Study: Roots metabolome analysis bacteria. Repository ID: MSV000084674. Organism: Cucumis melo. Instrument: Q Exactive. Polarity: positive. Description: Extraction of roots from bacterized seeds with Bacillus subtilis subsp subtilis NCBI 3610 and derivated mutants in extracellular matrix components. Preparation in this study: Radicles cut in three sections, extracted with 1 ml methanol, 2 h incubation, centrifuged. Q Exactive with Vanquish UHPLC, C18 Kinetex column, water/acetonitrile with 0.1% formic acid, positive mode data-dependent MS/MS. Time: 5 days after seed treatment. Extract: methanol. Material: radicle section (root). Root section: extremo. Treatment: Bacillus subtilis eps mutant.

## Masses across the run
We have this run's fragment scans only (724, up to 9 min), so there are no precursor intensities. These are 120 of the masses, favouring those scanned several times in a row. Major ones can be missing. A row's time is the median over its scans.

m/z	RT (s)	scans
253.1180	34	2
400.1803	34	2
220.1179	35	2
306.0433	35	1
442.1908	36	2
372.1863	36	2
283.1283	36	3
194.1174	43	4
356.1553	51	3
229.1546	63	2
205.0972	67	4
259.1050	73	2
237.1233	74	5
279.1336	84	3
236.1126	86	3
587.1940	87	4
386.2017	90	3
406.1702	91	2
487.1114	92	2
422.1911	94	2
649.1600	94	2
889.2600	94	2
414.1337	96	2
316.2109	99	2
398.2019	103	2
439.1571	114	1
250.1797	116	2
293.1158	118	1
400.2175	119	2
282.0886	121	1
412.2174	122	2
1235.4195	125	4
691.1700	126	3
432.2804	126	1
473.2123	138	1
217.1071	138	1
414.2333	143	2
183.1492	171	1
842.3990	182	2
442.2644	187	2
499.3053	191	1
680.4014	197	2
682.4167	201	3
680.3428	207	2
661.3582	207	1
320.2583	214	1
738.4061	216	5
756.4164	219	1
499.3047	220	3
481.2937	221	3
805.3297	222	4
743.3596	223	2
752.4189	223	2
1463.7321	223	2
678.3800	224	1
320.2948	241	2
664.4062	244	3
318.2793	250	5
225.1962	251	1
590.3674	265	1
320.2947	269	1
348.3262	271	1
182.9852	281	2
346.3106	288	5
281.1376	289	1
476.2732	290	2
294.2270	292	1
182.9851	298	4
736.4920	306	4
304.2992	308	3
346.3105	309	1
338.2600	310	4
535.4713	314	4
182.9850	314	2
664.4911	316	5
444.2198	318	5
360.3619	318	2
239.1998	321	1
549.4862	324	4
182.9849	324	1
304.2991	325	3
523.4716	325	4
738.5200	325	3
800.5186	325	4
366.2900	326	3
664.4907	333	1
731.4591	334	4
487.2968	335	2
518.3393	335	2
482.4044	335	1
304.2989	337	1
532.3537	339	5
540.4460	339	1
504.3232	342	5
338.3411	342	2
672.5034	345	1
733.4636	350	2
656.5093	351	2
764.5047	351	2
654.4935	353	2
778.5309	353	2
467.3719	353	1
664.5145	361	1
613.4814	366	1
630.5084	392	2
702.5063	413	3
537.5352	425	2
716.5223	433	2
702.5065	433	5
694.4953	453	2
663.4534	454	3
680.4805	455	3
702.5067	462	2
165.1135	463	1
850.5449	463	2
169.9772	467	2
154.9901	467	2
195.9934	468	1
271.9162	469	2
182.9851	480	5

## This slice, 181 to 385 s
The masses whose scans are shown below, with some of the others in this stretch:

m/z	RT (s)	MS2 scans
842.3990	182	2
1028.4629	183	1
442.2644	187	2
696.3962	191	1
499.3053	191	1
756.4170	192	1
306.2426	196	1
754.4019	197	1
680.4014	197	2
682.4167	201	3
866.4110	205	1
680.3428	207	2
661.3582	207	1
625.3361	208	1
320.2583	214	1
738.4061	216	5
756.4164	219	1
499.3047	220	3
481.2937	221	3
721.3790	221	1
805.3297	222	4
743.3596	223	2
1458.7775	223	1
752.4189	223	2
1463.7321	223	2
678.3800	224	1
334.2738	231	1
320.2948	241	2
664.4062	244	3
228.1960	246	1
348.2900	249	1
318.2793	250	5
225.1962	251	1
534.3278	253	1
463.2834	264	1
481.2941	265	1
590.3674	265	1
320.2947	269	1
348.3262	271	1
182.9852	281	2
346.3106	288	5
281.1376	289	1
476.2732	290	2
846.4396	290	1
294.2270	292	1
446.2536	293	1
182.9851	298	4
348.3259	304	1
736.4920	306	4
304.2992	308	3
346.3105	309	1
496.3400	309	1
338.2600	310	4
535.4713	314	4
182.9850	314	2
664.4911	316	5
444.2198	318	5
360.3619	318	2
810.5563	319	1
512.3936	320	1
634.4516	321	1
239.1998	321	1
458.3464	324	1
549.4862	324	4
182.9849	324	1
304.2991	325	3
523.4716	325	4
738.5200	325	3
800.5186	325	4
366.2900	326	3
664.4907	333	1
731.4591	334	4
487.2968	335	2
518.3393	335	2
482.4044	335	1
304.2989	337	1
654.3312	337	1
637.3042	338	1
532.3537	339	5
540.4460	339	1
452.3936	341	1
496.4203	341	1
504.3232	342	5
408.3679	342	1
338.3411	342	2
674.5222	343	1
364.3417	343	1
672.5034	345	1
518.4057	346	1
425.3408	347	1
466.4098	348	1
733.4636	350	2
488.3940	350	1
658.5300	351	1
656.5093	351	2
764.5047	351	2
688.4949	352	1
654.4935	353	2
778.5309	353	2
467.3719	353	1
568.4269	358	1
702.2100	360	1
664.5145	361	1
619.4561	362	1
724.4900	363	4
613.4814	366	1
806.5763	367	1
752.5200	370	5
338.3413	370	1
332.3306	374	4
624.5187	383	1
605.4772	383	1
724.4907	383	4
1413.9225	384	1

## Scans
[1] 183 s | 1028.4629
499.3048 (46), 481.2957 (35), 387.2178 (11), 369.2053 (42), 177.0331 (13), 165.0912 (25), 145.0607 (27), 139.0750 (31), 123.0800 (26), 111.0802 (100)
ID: Ion formula probably C48H74N3O19S+. Estimated probability 0.73.
Fragment ions:
165.0912 C10H13O2+
145.0607 C5H9N2O3+
139.0750 C8H11O2+
123.0800 C8H11O+
111.0802 C7H11O+

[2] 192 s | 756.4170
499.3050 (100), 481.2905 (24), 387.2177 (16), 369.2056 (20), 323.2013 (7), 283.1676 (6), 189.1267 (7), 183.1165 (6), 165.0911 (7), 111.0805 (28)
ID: Ion C38H62NO14+, likely [M+NH4]+ of C38H58O14; structure open. Estimated probability 0.71.
Fragment ions:
499.3050 C30H43O6+
387.2177 C23H31O5+
369.2056 C23H29O4+
323.2013 C22H27O2+
283.1676 C19H23O2+
189.1267 C13H17O+
183.1165 C14H15+
165.0911 C10H13O2+
111.0805 C7H11O+
Ranked candidates for C38H58O14 [M+NH4]+:
10% CC(=O)OC(C)(C)C=CC(=O)C(C)(O)C1C(O)CC2(C)C3C(O)C=C4C(CC(OC5OC(CO)C(O)C(O)C5O)C(O)C4(C)C)C3(C)C(=O)CC12C (in silico)
90% none of these

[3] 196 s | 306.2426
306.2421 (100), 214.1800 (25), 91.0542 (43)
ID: Ion C19H32NO2+, likely [M]+ of C19H32NO2; structure open. Estimated probability 0.87.
Fragment ions:
306.2421 C19H32NO2+ (precursor)
214.1800 C12H24NO2+
91.0542 C7H7+
Ranked candidates:
16% C[N+](C)(CCCCCCCCCC(=O)O)Cc1ccccc1 as [M]+ (in silico)
3% O=C(O)CCCCCCCCCCCNCc1ccccc1 as [M+H]+ (in silico)
81% none of these

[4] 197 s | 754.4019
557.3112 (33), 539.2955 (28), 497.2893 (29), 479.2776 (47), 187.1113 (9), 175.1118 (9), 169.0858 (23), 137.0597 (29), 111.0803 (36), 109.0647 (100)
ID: Ion formula probably C38H60NO14+. Estimated probability 0.86.
Fragment ions:
557.3112 C32H45O8+
497.2893 C30H41O6+
187.1113 C13H15O+
175.1118 C12H15O+
169.0858 C9H13O3+
137.0597 C8H9O2+
111.0803 C7H11O+
109.0647 C7H9O+

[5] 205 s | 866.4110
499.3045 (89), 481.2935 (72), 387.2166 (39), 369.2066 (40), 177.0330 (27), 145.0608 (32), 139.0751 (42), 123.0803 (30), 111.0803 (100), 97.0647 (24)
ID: Ion formula probably C42H64N3O14S+. Estimated probability 0.61.
Fragment ions:
145.0608 C5H9N2O3+
139.0751 C8H11O2+
123.0803 C8H11O+
111.0803 C7H11O+
97.0647 C6H9O+
Ranked candidates for C42H63N3O14S [M+H]+:
15% CC(=O)OC(C)(C)C(CC(=O)C(C)(O)C1C(O)CC2(C)C3CC=C4C(CC(O)C(=O)C4(C)C)C3(C)C(=O)CC12C)SCC(NC(=O)CCC(N)C(=O)O)C(=O)NCC(=O)O (in silico)
85% none of these

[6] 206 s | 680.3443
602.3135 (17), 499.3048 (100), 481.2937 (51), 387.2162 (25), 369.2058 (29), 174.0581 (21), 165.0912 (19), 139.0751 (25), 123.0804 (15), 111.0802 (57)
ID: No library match. Formula candidates: C38H50NO10+ 0.19. By mass alone: 123.0804 C8H11O+.

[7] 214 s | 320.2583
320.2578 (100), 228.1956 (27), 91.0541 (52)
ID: Ion C20H34NO2+, likely [M]+ of C20H34NO2; structure open. Estimated probability 0.85.
Fragment ions:
320.2578 C20H34NO2+ (precursor)
228.1956 C13H26NO2+
91.0541 C7H7+
Ranked candidates for C20H34NO2 [M]+:
16% C[N+](C)(CCCCCCCCCCC(=O)O)Cc1ccccc1 (in silico)
84% none of these

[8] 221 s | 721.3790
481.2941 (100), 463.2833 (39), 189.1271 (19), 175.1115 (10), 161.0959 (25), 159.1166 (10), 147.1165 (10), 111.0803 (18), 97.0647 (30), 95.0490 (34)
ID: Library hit: Cucurbitacin B 2-O-beta-D-glucoside; C38H56O13; [M+H]+; CC(=O)OC(C)(C)C=CC(=O)C(C)(O)C1C(O)CC2(C)C3CC=C4C(CC(OC5OC(CO)C(O)C(O)C5O)C(=O)C4(C)C)C3(C)C(=O)CC12C. Regioisomers cannot be ruled out by MS2.
Fragment ions:
481.2941 C30H41O5+
463.2833 C30H39O4+
189.1271 C13H17O+
175.1115 C12H15O+
161.0959 C11H13O+
159.1166 C12H15+
147.1165 C11H15+
111.0803 C7H11O+
97.0647 C6H9O+
95.0490 C6H7O+

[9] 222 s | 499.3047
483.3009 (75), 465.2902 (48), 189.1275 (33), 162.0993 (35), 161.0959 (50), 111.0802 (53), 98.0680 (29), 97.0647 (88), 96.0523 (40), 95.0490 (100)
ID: Ion C30H43O6+, likely [M+H]+ of C30H42O6; structure open. Estimated probability 0.78.
Fragment ions:
189.1275 C13H17O+
161.0959 C11H13O+
111.0802 C7H11O+
97.0647 C6H9O+
95.0490 C6H7O+
Ranked candidates for C30H42O6 [M+H]+:
14% C=C(C)C=CC(=O)C(C)(O)C1C(O)CC2(C)C3CC=C4C(CC(O)C(=O)C4(C)C)C3(C)C(=O)CC12C
86% none of these

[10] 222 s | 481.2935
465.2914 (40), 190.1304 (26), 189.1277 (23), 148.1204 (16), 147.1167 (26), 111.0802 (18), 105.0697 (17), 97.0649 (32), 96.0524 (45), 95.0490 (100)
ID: Elutes with scan 9, and together they fit one molecule, C30H42O6, as [M+H]+ there and [M+H-H2O]+ here. That would make the ion C30H41O5+.
Fragment ions:
189.1277 C13H17O+
147.1167 C11H15+
111.0802 C7H11O+
105.0697 C8H9+
97.0649 C6H9O+
95.0490 C6H7O+
Ranked candidates for C30H44O7 [M+H-2H2O]+:
10% Cucurbitacin D, CC(C)(O)C=CC(=O)C(C)(O)C1C(O)CC2(C)C3CC=C4C(CC(O)C(=O)C4(C)C)C3(C)C(=O)CC12C
90% none of these

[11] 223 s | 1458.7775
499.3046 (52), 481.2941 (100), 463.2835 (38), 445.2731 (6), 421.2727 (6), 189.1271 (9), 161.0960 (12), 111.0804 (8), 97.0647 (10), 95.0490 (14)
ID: Comes out with scan 8, and together they fit one molecule, C38H56O13, as [M+H]+ there and [2M+NH4]+ here. [2M+NH4]+ of C38H56O13; probably Cucurbitacin B 2-O-beta-D-glucoside, CC(=O)OC(C)(C)C=CC(=O)C(C)(O)C1C(O)CC2(C)C3CC=C4C(CC(OC5OC(CO)C(O)C(O)C5O)C(=O)C4(C)C)C3(C)C(=O)CC12C or a near isomer. Estimated probability 0.71. Likely class: Steroids and steroid derivatives. This ion alone may not settle the call.
Fragment ions:
499.3046 C30H43O6+
481.2941 C30H41O5+
463.2835 C30H39O4+
445.2731 C30H37O3+
421.2727 C28H37O3+
189.1271 C13H17O+
161.0960 C11H13O+
111.0804 C7H11O+
97.0647 C6H9O+
95.0490 C6H7O+

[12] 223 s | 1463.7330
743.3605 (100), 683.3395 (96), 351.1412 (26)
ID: Comes out with scan 8, and together they fit one molecule, C38H56O13, as [M+H]+ there and [2M+Na]+ here. The ion is then C76H112NaO26+.

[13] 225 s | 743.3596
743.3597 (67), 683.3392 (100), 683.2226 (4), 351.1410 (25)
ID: Comes out with scan 8, and the two masses fit one molecule, C38H56O13, as [M+H]+ there and [M+Na]+ here. [M+Na]+ of C38H56O13; probably Cucurbitacin B 2-O-beta-D-glucoside, CC(=O)OC(C)(C)C=CC(=O)C(C)(O)C1C(O)CC2(C)C3CC=C4C(CC(OC5OC(CO)C(O)C(O)C5O)C(=O)C4(C)C)C3(C)C(=O)CC12C or a near isomer. Estimated probability 0.79.
Fragment ions:
743.3597 C38H56NaO13+ (precursor)
683.3392 C36H52NaO11+
351.1410 C16H24NaO7+
Ranked candidates for C38H56O13 [M+Na]+:
27% Cucurbitacin B 2-O-beta-D-glucoside, CC(=O)OC(C)(C)C=CC(=O)C(C)(O)C1C(O)CC2(C)C3CC=C4C(CC(OC5OC(CO)C(O)C(O)C5O)C(=O)C4(C)C)C3(C)C(=O)CC12C
5% CC(=O)OC(C)(C)C=CC(=O)C(C)(O)C1C(O)CC2(C)C3CC=C4C(CC5OC6OC(CO)C(O)C(O)C6OC5(O)C4(C)C)C3(C)C(=O)CC12C
68% none of these

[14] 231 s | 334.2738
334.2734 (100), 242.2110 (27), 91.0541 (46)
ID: Ion C21H36NO2+, likely [M]+ of C21H36NO2; structure open. Estimated probability 0.74.
Fragment ions:
334.2734 C21H36NO2+ (precursor)
242.2110 C14H28NO2+
91.0541 C7H7+
Ranked candidates:
36% benzyl-(2-decoxy-2-oxoethyl)-dimethylazanium, CCCCCCCCCCOC(=O)C[N+](C)(C)Cc1ccccc1 as [M]+
12% benzyl N-tridecylcarbamate, CCCCCCCCCCCCCNC(=O)OCc1ccccc1 as [M+H]+
8% benzyl-dimethyl-(3-nonoxy-3-oxopropyl)azanium, CCCCCCCCCOC(=O)CC[N+](C)(C)Cc1ccccc1 as [M]+
44% none of these

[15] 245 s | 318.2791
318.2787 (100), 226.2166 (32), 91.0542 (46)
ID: Ion C21H36NO+, likely [M]+ of C21H36NO; structure open. Estimated probability 0.88. Likely class: Benzene and substituted derivatives.
Fragment ions:
318.2787 C21H36NO+ (precursor)
226.2166 C14H28NO+
91.0542 C7H7+
Ranked candidates for C21H36NO [M]+:
21% CC(=O)CCCCCCCCCC[N+](C)(C)Cc1ccccc1 (in silico)
79% none of these

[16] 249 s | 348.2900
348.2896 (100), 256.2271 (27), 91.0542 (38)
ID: [M]+ of C22H38NO2; a weak lead is Benzyl-(1-methoxycarbonyl-undecyl)-dimethyl-ammonium, CCCCCCCCCCC(C(=O)OC)[N+](C)(C)Cc1ccccc1 or something close to it. Estimated probability 0.65.
Fragment ions:
348.2896 C22H38NO2+ (precursor)
256.2271 C15H30NO2+
91.0542 C7H7+

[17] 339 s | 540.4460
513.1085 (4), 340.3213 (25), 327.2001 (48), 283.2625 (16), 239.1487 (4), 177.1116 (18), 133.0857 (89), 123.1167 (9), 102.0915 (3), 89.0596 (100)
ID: [M+NH4]+ of C28H58O8; a weak lead is CCCCCCCCCCCCCCOCCOCCOCCOCCOCCOCCOCCO or something close to it. Estimated probability 0.59.
Fragment ions:
327.2001 C14H31O8+
283.2625 C18H35O2+
123.1167 C9H15+

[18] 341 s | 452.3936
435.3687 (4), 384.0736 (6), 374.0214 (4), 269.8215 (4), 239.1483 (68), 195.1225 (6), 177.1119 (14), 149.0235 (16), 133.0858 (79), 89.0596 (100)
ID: [M+NH4]+ of C24H50O6; probably CCCCCCCCCCCCCCOCCOCCOCCOCCOCCO or a near isomer. Estimated probability 0.74. Likely class: Organooxygen compounds.
Fragment ions:
435.3687 C24H51O6+
239.1483 C10H23O6+
195.1225 C8H19O5+

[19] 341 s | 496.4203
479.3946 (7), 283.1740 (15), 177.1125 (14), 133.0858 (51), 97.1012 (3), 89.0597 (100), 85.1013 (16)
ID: Ion C26H58NO7+, likely [M+NH4]+ of C26H54O7; structure open. Estimated probability 0.90.
Fragment ions:
479.3946 C26H55O7+
283.1740 C12H27O7+
85.1013 C6H13+

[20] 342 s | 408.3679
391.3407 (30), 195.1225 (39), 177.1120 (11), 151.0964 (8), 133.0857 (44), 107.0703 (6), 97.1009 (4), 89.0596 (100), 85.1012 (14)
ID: [M+NH4]+ of C22H46O5; a weak lead is 2-[2-[2-(2-tetradecoxyethoxy)ethoxy]ethoxy]ethanol, CCCCCCCCCCCCCCOCCOCCOCCOCCO or something close to it. Estimated probability 0.69. Likely class: Organooxygen compounds.
Fragment ions:
391.3407 C22H47O5+
195.1225 C8H19O5+
151.0964 C6H15O4+
107.0703 C4H11O3+
85.1012 C6H13+

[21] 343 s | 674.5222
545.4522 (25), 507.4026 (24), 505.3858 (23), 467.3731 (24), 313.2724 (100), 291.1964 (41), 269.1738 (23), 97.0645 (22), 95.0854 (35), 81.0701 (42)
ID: Ion formula probably C37H72NO9+. Estimated probability 0.50.
Fragment ions:
467.3731 C28H51O5+
313.2724 C19H37O3+
291.1964 C18H27O3+
269.1738 C15H25O4+
97.0645 C6H9O+
95.0854 C7H11+
81.0701 C6H9+

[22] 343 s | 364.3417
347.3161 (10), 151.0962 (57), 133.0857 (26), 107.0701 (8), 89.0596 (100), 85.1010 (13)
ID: [M+NH4]+ of C20H42O4; a weak lead is 2-[2-(2-tetradecoxyethoxy)ethoxy]ethanol, CCCCCCCCCCCCCCOCCOCCOCCO or something close to it. Estimated probability 0.61.
Fragment ions:
347.3161 C20H43O4+
151.0962 C6H15O4+
107.0701 C4H11O3+
85.1010 C6H13+

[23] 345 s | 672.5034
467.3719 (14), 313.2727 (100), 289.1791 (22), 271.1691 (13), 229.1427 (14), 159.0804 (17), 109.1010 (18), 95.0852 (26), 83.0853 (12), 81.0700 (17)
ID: Ion C37H70NO9+, likely [M+NH4]+ of C37H66O9; structure open. Estimated probability 0.74.
Fragment ions:
467.3719 C28H51O5+
313.2727 C19H37O3+
289.1791 C18H25O3+
271.1691 C18H23O2+
229.1427 C12H21O4+
159.0804 C11H11O+
109.1010 C8H13+
95.0852 C7H11+
83.0853 C6H11+
81.0700 C6H9+

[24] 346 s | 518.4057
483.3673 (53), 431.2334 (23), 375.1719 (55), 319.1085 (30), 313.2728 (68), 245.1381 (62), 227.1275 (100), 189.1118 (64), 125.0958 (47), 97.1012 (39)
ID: Ion formula probably C28H56NO7+.
Fragment ions:
483.3673 C28H51O6+
313.2728 C19H37O3+
245.1381 C12H21O5+
227.1275 C12H19O4+
189.1118 C9H17O4+
125.0958 C8H13O+
97.1012 C7H13+

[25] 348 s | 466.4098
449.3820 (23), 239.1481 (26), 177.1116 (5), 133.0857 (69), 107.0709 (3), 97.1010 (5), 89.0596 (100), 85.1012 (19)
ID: [M+NH4]+ of C25H52O6; a weak lead is CCCCCCCCCCCCCCCOCCOCCOCCOCCOCCO or something close to it. Estimated probability 0.53.
Fragment ions:
449.3820 C25H53O6+
239.1481 C10H23O6+
97.1010 C7H13+
85.1012 C6H13+

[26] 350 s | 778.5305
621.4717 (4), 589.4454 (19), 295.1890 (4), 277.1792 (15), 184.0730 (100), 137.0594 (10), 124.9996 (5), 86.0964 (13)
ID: Ion formula probably C42H78NNaO8P+. This ion alone may not settle the call. Estimated probability 0.67.
Fragment ions:
277.1792 C17H25O3+
137.0594 C8H9O2+
86.0964 C5H12N+

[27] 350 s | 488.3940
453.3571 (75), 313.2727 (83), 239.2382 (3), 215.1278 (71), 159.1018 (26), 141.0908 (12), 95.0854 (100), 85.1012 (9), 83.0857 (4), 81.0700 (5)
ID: The ion is C27H54NO6+. Estimated probability 0.99.
Fragment ions:
453.3571 C27H49O5+
313.2727 C19H37O3+
215.1278 C11H19O4+
159.1018 C8H15O3+
141.0908 C8H13O2+
95.0854 C7H11+
85.1012 C6H13+
83.0857 C6H11+
81.0700 C6H9+

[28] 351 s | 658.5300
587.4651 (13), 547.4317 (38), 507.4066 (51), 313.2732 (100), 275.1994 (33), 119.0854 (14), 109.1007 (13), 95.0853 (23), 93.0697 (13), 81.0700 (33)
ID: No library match. Formula: undetermined. By mass alone: 119.0854 C9H11+, 109.1007 C8H13+, 95.0853 C7H11+, 93.0697 C7H9+, 81.0700 C6H9+.

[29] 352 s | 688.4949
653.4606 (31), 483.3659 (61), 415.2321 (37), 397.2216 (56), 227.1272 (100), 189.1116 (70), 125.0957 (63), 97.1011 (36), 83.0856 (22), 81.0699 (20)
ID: Ion formula probably C37H70NO10+.
Fragment ions:
653.4606 C37H65O9+
483.3659 C28H51O6+
415.2321 C21H35O8+
227.1272 C12H19O4+
189.1116 C9H17O4+
125.0957 C8H13O+
97.1011 C7H13+
83.0856 C6H11+
81.0699 C6H9+

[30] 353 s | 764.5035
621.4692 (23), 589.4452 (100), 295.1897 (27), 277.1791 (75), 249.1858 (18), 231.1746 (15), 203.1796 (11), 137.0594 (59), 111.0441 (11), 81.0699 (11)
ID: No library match. Formula: undetermined. By mass alone: 111.0441 C6H7O2+, 81.0699 C6H9+.

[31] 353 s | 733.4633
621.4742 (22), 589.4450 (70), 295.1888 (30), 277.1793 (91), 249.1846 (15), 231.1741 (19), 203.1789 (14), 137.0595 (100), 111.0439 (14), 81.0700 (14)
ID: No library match. Formula candidates: C38H70O11P+ 0.21; C45H65O8+ 0.13; C40H65N2O10+ 0.13. By mass alone: 111.0439 C6H7O2+, 81.0700 C6H9+.

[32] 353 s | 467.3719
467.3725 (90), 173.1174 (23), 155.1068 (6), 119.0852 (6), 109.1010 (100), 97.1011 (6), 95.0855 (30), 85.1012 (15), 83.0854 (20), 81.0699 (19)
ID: Ion formula probably C28H51O5+. May be an in-source fragment. Estimated probability 0.73.
Fragment ions:
467.3725 C28H51O5+ (precursor)
173.1174 C9H17O3+
155.1068 C9H15O2+
119.0852 C9H11+
109.1010 C8H13+
97.1011 C7H13+
95.0855 C7H11+
85.1012 C6H13+
83.0854 C6H11+
81.0699 C6H9+

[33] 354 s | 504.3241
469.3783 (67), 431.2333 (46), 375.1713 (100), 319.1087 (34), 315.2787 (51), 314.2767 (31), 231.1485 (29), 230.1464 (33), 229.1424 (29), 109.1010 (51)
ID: Ion formula probably C29H47NO4P+. This scan alone may not settle the call.

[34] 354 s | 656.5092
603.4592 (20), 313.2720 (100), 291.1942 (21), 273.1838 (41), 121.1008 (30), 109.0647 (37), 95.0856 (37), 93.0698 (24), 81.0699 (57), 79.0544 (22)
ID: Ion C37H70NO8+, likely [M+NH4]+ of C37H66O8; structure open. Estimated probability 0.98.
Fragment ions:
603.4592 C37H63O6+
313.2720 C19H37O3+
291.1942 C18H27O3+
273.1838 C18H25O2+
121.1008 C9H13+
109.0647 C7H9O+
95.0856 C7H11+
93.0698 C7H9+
81.0699 C6H9+
79.0544 C6H7+
Ranked candidates for C37H66O8 [M+NH4]+:
10% CCCCCCCCCCCCCCCC(=O)OCC(O)COC(=O)CC=CCC1C(O)CC(O)C1C=CC(O)CCCCC
7% CCCCCC(O)C=CC1C(O)CC(O)C1CC=CCC(=O)OCC(O)COC(=O)CCCCCCCCCCCCC(C)C
5% Bullatalicin, CCCCCCCCCCC(O)C1CCC(C(O)CCC(O)C2CCC(CCCCCCCC(O)CC3=CC(C)OC3=O)O2)O1
78% none of these

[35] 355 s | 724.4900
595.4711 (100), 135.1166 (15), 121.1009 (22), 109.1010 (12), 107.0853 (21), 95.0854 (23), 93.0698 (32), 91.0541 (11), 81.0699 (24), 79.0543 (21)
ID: [M+NH4]+ of C40H67O8P; probably CCC=CCC=CCC=CCCCCCCCC(=O)OCC(COP(=O)(O)OC)OC(=O)CCCCCCCC=CCC=CCC=CCC or a near isomer. Estimated probability 0.81.
Fragment ions:
135.1166 C10H15+
121.1009 C9H13+
109.1010 C8H13+
107.0853 C8H11+
95.0854 C7H11+
93.0698 C7H9+
91.0541 C7H7+
81.0699 C6H9+
79.0543 C6H7+

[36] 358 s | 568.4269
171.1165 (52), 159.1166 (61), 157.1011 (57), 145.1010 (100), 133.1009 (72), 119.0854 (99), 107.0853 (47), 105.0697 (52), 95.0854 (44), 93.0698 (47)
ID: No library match. Formula candidates: C36H59NO2P+ 0.14. By mass alone: 171.1165 C13H15+, 159.1166 C12H15+, 157.1011 C12H13+, 145.1010 C11H13+, 133.1009 C10H13+, 119.0854 C9H11+, 107.0853 C8H11+, 105.0697 C8H9+, 95.0854 C7H11+, 93.0698 C7H9+.

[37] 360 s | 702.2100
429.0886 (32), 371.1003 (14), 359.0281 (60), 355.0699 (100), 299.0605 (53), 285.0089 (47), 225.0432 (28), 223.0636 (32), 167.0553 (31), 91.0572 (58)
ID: Reads as siloxane background ion. Estimated probability 0.95.

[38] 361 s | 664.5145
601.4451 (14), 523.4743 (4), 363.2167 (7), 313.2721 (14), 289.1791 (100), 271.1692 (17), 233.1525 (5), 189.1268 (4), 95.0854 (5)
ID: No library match. Formula candidates: C39H70NO7+ 0.86. If right, neutral C39H69NO7, [M+H]+. If C39H70NO7+: fragment formulas: 601.4451 C37H61O6+, 363.2167 C21H31O5+, 313.2721 C19H37O3+, 289.1791 C18H25O3+, 271.1692 C18H23O2+, 233.1525 C15H21O2+, 95.0854 C7H11+.

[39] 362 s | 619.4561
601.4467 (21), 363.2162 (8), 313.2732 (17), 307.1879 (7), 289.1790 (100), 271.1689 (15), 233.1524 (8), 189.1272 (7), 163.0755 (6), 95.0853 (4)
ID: Ion formula probably C37H63O7+.
Fragment ions:
601.4467 C37H61O6+
363.2162 C21H31O5+
313.2732 C19H37O3+
289.1790 C18H25O3+
271.1689 C18H23O2+
233.1524 C15H21O2+
189.1272 C13H17O+
163.0755 C10H11O2+

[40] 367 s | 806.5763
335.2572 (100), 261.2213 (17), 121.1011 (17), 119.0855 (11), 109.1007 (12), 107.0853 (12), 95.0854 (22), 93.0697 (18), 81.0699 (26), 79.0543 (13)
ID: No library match. Formula: undetermined. By mass alone: 121.1011 C9H13+, 119.0855 C9H11+, 109.1007 C8H13+, 107.0853 C8H11+, 95.0854 C7H11+, 93.0697 C7H9+, 81.0699 C6H9+, 79.0543 C6H7+.

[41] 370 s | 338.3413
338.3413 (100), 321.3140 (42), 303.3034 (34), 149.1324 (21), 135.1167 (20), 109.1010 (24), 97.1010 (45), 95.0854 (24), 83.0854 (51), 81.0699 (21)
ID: Tentatively the lipid FA 22:1 amide (C22H43NO, [M+H]+). Estimated probability 0.54.
Fragment ions:
338.3413 C22H44NO+ (precursor)
321.3140 C22H41O+
303.3034 C22H39+
149.1324 C11H17+
135.1167 C10H15+
109.1010 C8H13+
97.1010 C7H13+
95.0854 C7H11+
83.0854 C6H11+
81.0699 C6H9+

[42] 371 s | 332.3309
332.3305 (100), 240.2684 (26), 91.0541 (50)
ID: Benzyl-dimethyl-tetradecylammonium, CCCCCCCCCCCCCC[N+](C)(C)Cc1ccccc1 or a close isomer (C23H42N, [M]+). Estimated probability 0.97.
Fragment ions:
332.3305 C23H42N+ (precursor)
240.2684 C16H34N+
91.0541 C7H7+

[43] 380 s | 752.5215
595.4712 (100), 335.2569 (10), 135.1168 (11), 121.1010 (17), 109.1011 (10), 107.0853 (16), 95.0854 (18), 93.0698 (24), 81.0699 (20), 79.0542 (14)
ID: [M+NH4]+ of C42H71O8P; a weak lead is CCC=CCC=CCC=CCC=CCCCCC(=O)OC(COC(=O)CCCCCCCC=CCC=CCCCCCC)COP(=O)(O)OCC or something close to it. Estimated probability 0.52.
Fragment ions:
335.2569 C21H35O3+
135.1168 C10H15+
121.1010 C9H13+
109.1011 C8H13+
107.0853 C8H11+
95.0854 C7H11+
93.0698 C7H9+
81.0699 C6H9+
79.0542 C6H7+

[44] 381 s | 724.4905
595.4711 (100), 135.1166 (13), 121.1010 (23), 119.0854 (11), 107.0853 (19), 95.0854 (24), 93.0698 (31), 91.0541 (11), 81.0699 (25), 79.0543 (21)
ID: Ion formula probably C40H71NO8P+. Estimated probability 0.86.
Fragment ions:
135.1166 C10H15+
121.1010 C9H13+
119.0854 C9H11+
107.0853 C8H11+
95.0854 C7H11+
93.0698 C7H9+
91.0541 C7H7+
81.0699 C6H9+
79.0543 C6H7+

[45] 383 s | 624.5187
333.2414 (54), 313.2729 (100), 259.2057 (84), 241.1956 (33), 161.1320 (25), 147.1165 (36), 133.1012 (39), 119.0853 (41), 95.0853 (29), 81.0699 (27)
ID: Ion formula probably C37H70NO6+.
Fragment ions:
333.2414 C21H33O3+
313.2729 C19H37O3+
259.2057 C18H27O+
241.1956 C18H25+
161.1320 C12H17+
147.1165 C11H15+
133.1012 C10H13+
119.0853 C9H11+
95.0853 C7H11+
81.0699 C6H9+

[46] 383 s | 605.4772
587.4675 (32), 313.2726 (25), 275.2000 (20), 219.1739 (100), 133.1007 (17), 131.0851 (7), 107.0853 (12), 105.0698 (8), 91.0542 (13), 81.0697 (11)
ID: Ion formula probably C37H65O6+.
Fragment ions:
587.4675 C37H63O5+
313.2726 C19H37O3+
275.2000 C18H27O2+
219.1739 C15H23O+
133.1007 C10H13+
131.0851 C10H11+
107.0853 C8H11+
105.0698 C8H9+
91.0542 C7H7+
81.0697 C6H9+

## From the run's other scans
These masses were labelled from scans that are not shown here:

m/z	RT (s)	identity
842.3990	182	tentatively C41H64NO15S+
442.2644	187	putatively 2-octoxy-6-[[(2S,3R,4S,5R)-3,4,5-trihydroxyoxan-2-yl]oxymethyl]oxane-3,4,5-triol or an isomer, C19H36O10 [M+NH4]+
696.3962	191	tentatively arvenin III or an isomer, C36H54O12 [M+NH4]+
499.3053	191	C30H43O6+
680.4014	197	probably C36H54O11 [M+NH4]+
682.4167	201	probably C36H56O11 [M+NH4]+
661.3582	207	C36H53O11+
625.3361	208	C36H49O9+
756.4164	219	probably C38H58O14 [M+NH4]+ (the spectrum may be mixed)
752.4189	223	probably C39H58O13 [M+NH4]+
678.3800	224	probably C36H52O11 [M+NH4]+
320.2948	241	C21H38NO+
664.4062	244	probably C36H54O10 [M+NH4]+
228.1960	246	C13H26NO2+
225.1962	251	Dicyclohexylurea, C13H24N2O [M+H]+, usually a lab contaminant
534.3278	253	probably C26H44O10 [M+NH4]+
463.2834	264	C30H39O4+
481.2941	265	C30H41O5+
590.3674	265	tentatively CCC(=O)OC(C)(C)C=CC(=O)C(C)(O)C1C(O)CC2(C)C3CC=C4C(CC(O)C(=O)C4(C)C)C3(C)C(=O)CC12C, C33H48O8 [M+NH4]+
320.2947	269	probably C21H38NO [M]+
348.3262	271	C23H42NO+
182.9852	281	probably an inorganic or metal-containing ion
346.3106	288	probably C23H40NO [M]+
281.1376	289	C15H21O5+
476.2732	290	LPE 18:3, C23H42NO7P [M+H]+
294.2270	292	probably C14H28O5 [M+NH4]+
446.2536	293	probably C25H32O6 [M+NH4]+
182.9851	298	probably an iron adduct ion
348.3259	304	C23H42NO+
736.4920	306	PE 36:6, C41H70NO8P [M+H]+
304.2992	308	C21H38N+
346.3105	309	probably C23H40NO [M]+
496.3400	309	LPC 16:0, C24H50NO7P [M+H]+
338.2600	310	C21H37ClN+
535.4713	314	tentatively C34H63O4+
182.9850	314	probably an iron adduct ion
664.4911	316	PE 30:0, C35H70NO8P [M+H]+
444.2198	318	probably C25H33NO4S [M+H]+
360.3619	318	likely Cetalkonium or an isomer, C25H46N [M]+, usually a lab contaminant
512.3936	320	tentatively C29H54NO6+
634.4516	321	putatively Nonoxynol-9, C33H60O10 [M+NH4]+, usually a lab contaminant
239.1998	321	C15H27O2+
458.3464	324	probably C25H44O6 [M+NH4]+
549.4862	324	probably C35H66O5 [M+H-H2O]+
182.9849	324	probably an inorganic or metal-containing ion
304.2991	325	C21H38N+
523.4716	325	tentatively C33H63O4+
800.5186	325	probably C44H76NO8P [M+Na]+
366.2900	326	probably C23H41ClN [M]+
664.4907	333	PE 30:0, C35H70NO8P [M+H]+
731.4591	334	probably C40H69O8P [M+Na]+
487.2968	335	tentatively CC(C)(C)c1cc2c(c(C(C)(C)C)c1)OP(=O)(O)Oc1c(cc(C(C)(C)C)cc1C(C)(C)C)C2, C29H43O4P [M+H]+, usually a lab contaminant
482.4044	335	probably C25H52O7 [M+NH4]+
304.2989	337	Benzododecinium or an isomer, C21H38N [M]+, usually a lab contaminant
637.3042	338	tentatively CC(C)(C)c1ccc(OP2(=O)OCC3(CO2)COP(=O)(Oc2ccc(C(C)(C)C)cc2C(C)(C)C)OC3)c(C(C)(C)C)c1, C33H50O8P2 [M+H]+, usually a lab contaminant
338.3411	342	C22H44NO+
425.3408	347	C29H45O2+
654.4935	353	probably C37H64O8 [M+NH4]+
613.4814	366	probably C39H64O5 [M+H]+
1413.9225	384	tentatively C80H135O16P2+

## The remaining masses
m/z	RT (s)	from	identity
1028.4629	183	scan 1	tentatively C48H74N3O19S+
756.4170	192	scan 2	probably C38H58O14 [M+NH4]+
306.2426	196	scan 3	probably C19H32NO2 [M]+
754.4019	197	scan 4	tentatively C38H60NO14+
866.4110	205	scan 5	tentatively C42H64N3O14S+
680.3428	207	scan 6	unlabelled
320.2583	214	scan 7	probably C20H34NO2 [M]+
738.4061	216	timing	probably [M+NH4]+ of the molecule that gives 721.3790 (putatively Cucurbitacin B 2-O-beta-D-glucoside or an isomer)
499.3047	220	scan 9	probably C30H42O6 [M+H]+
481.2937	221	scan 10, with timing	probably [M+H-H2O]+ of the molecule that gives 499.3047 (C30H42O6)
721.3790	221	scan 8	putatively Cucurbitacin B 2-O-beta-D-glucoside or an isomer, C38H56O13 [M+H]+
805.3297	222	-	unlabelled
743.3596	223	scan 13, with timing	probably [M+Na]+ of the molecule that gives 721.3790 (putatively Cucurbitacin B 2-O-beta-D-glucoside or an isomer)
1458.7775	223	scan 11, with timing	probably [2M+NH4]+ of the molecule that gives 721.3790 (putatively Cucurbitacin B 2-O-beta-D-glucoside or an isomer)
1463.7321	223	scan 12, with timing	probably [2M+Na]+ of the molecule that gives 721.3790 (putatively Cucurbitacin B 2-O-beta-D-glucoside or an isomer)
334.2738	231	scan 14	probably C21H36NO2 [M]+
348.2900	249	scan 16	tentatively Benzyl-(1-methoxycarbonyl-undecyl)-dimethyl-ammonium or an isomer, C22H38NO2 [M]+
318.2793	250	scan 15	probably C21H36NO [M]+
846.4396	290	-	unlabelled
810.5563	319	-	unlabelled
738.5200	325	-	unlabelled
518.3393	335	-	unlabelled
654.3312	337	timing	probably [M+NH4]+ of the molecule that gives 637.3042 (C33H50O8P2), usually a lab contaminant
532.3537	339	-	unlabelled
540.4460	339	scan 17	tentatively CCCCCCCCCCCCCCOCCOCCOCCOCCOCCOCCOCCO or an isomer, C28H58O8 [M+NH4]+, usually a lab contaminant
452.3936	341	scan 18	likely CCCCCCCCCCCCCCOCCOCCOCCOCCOCCO or an isomer, C24H50O6 [M+NH4]+, usually a lab contaminant
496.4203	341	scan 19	probably C26H54O7 [M+NH4]+, in a PEG-type series, so probably a contaminant
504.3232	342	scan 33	tentatively C29H47NO4P+
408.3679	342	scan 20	tentatively 2-[2-[2-(2-tetradecoxyethoxy)ethoxy]ethoxy]ethanol or an isomer, C22H46O5 [M+NH4]+, usually a lab contaminant
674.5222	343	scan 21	tentatively C37H72NO9+
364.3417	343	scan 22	tentatively 2-[2-(2-tetradecoxyethoxy)ethoxy]ethanol or an isomer, C20H42O4 [M+NH4]+, usually a lab contaminant
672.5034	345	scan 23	probably C37H66O9 [M+NH4]+
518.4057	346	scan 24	tentatively C28H56NO7+
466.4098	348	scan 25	tentatively CCCCCCCCCCCCCCCOCCOCCOCCOCCOCCO or an isomer, C25H52O6 [M+NH4]+, usually a lab contaminant
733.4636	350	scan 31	unlabelled
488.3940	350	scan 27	C27H54NO6+
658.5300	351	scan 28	unlabelled
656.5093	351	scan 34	probably C37H66O8 [M+NH4]+
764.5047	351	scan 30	unlabelled
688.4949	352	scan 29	tentatively C37H70NO10+
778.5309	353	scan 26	tentatively C42H78NNaO8P+
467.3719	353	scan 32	tentatively C28H51O5+
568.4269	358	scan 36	unlabelled
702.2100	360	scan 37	probably a siloxane background ion
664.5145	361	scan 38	unlabelled
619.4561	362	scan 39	tentatively C37H63O7+
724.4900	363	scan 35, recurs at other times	likely CCC=CCC=CCC=CCCCCCCCC(=O)OCC(COP(=O)(O)OC)OC(=O)CCCCCCCC=CCC=CCC=CCC or an isomer, C40H67O8P [M+NH4]+ (perhaps background, or a peak's tail)
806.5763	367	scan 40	unlabelled
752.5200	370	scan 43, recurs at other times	tentatively CCC=CCC=CCC=CCC=CCCCCC(=O)OC(COC(=O)CCCCCCCC=CCC=CCCCCCC)COP(=O)(O)OCC or an isomer, C42H71O8P [M+NH4]+ (perhaps background, or a peak's tail)
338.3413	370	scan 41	tentatively FA 22:1 amide, C22H43NO [M+H]+, usually a lab contaminant
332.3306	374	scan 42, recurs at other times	Benzyl-dimethyl-tetradecylammonium or an isomer, C23H42N [M]+, usually a lab contaminant (perhaps background, or a peak's tail)
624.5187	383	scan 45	tentatively C37H70NO6+
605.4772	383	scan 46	tentatively C37H65O6+
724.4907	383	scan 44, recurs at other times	tentatively C40H71NO8P+ (perhaps background, or a peak's tail)

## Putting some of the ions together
- At 220 s, 2 masses probably come from one molecule, C30H42O6: 499.3047 [M+H]+ and 481.2937 [M+H-H2O]+.
- At 221 s, 5 masses probably come from one molecule, putatively Cucurbitacin B 2-O-beta-D-glucoside or an isomer (C38H56O13): 721.3790 [M+H]+, 743.3596 [M+Na]+, 738.4061 [M+NH4]+, 1463.7321 [2M+Na]+ and 1458.7775 [2M+NH4]+.
- At 338 s, 2 masses probably come from one molecule, tentatively CC(C)(C)c1ccc(OP2(=O)OCC3(CO2)COP(=O)(Oc2ccc(C(C)(C)C)cc2C(C)(C)C)OC3)c(C(C)(C)C)c1 (C33H50O8P2), usually a lab contaminant: 637.3042 [M+H]+ and 654.3312 [M+NH4]+.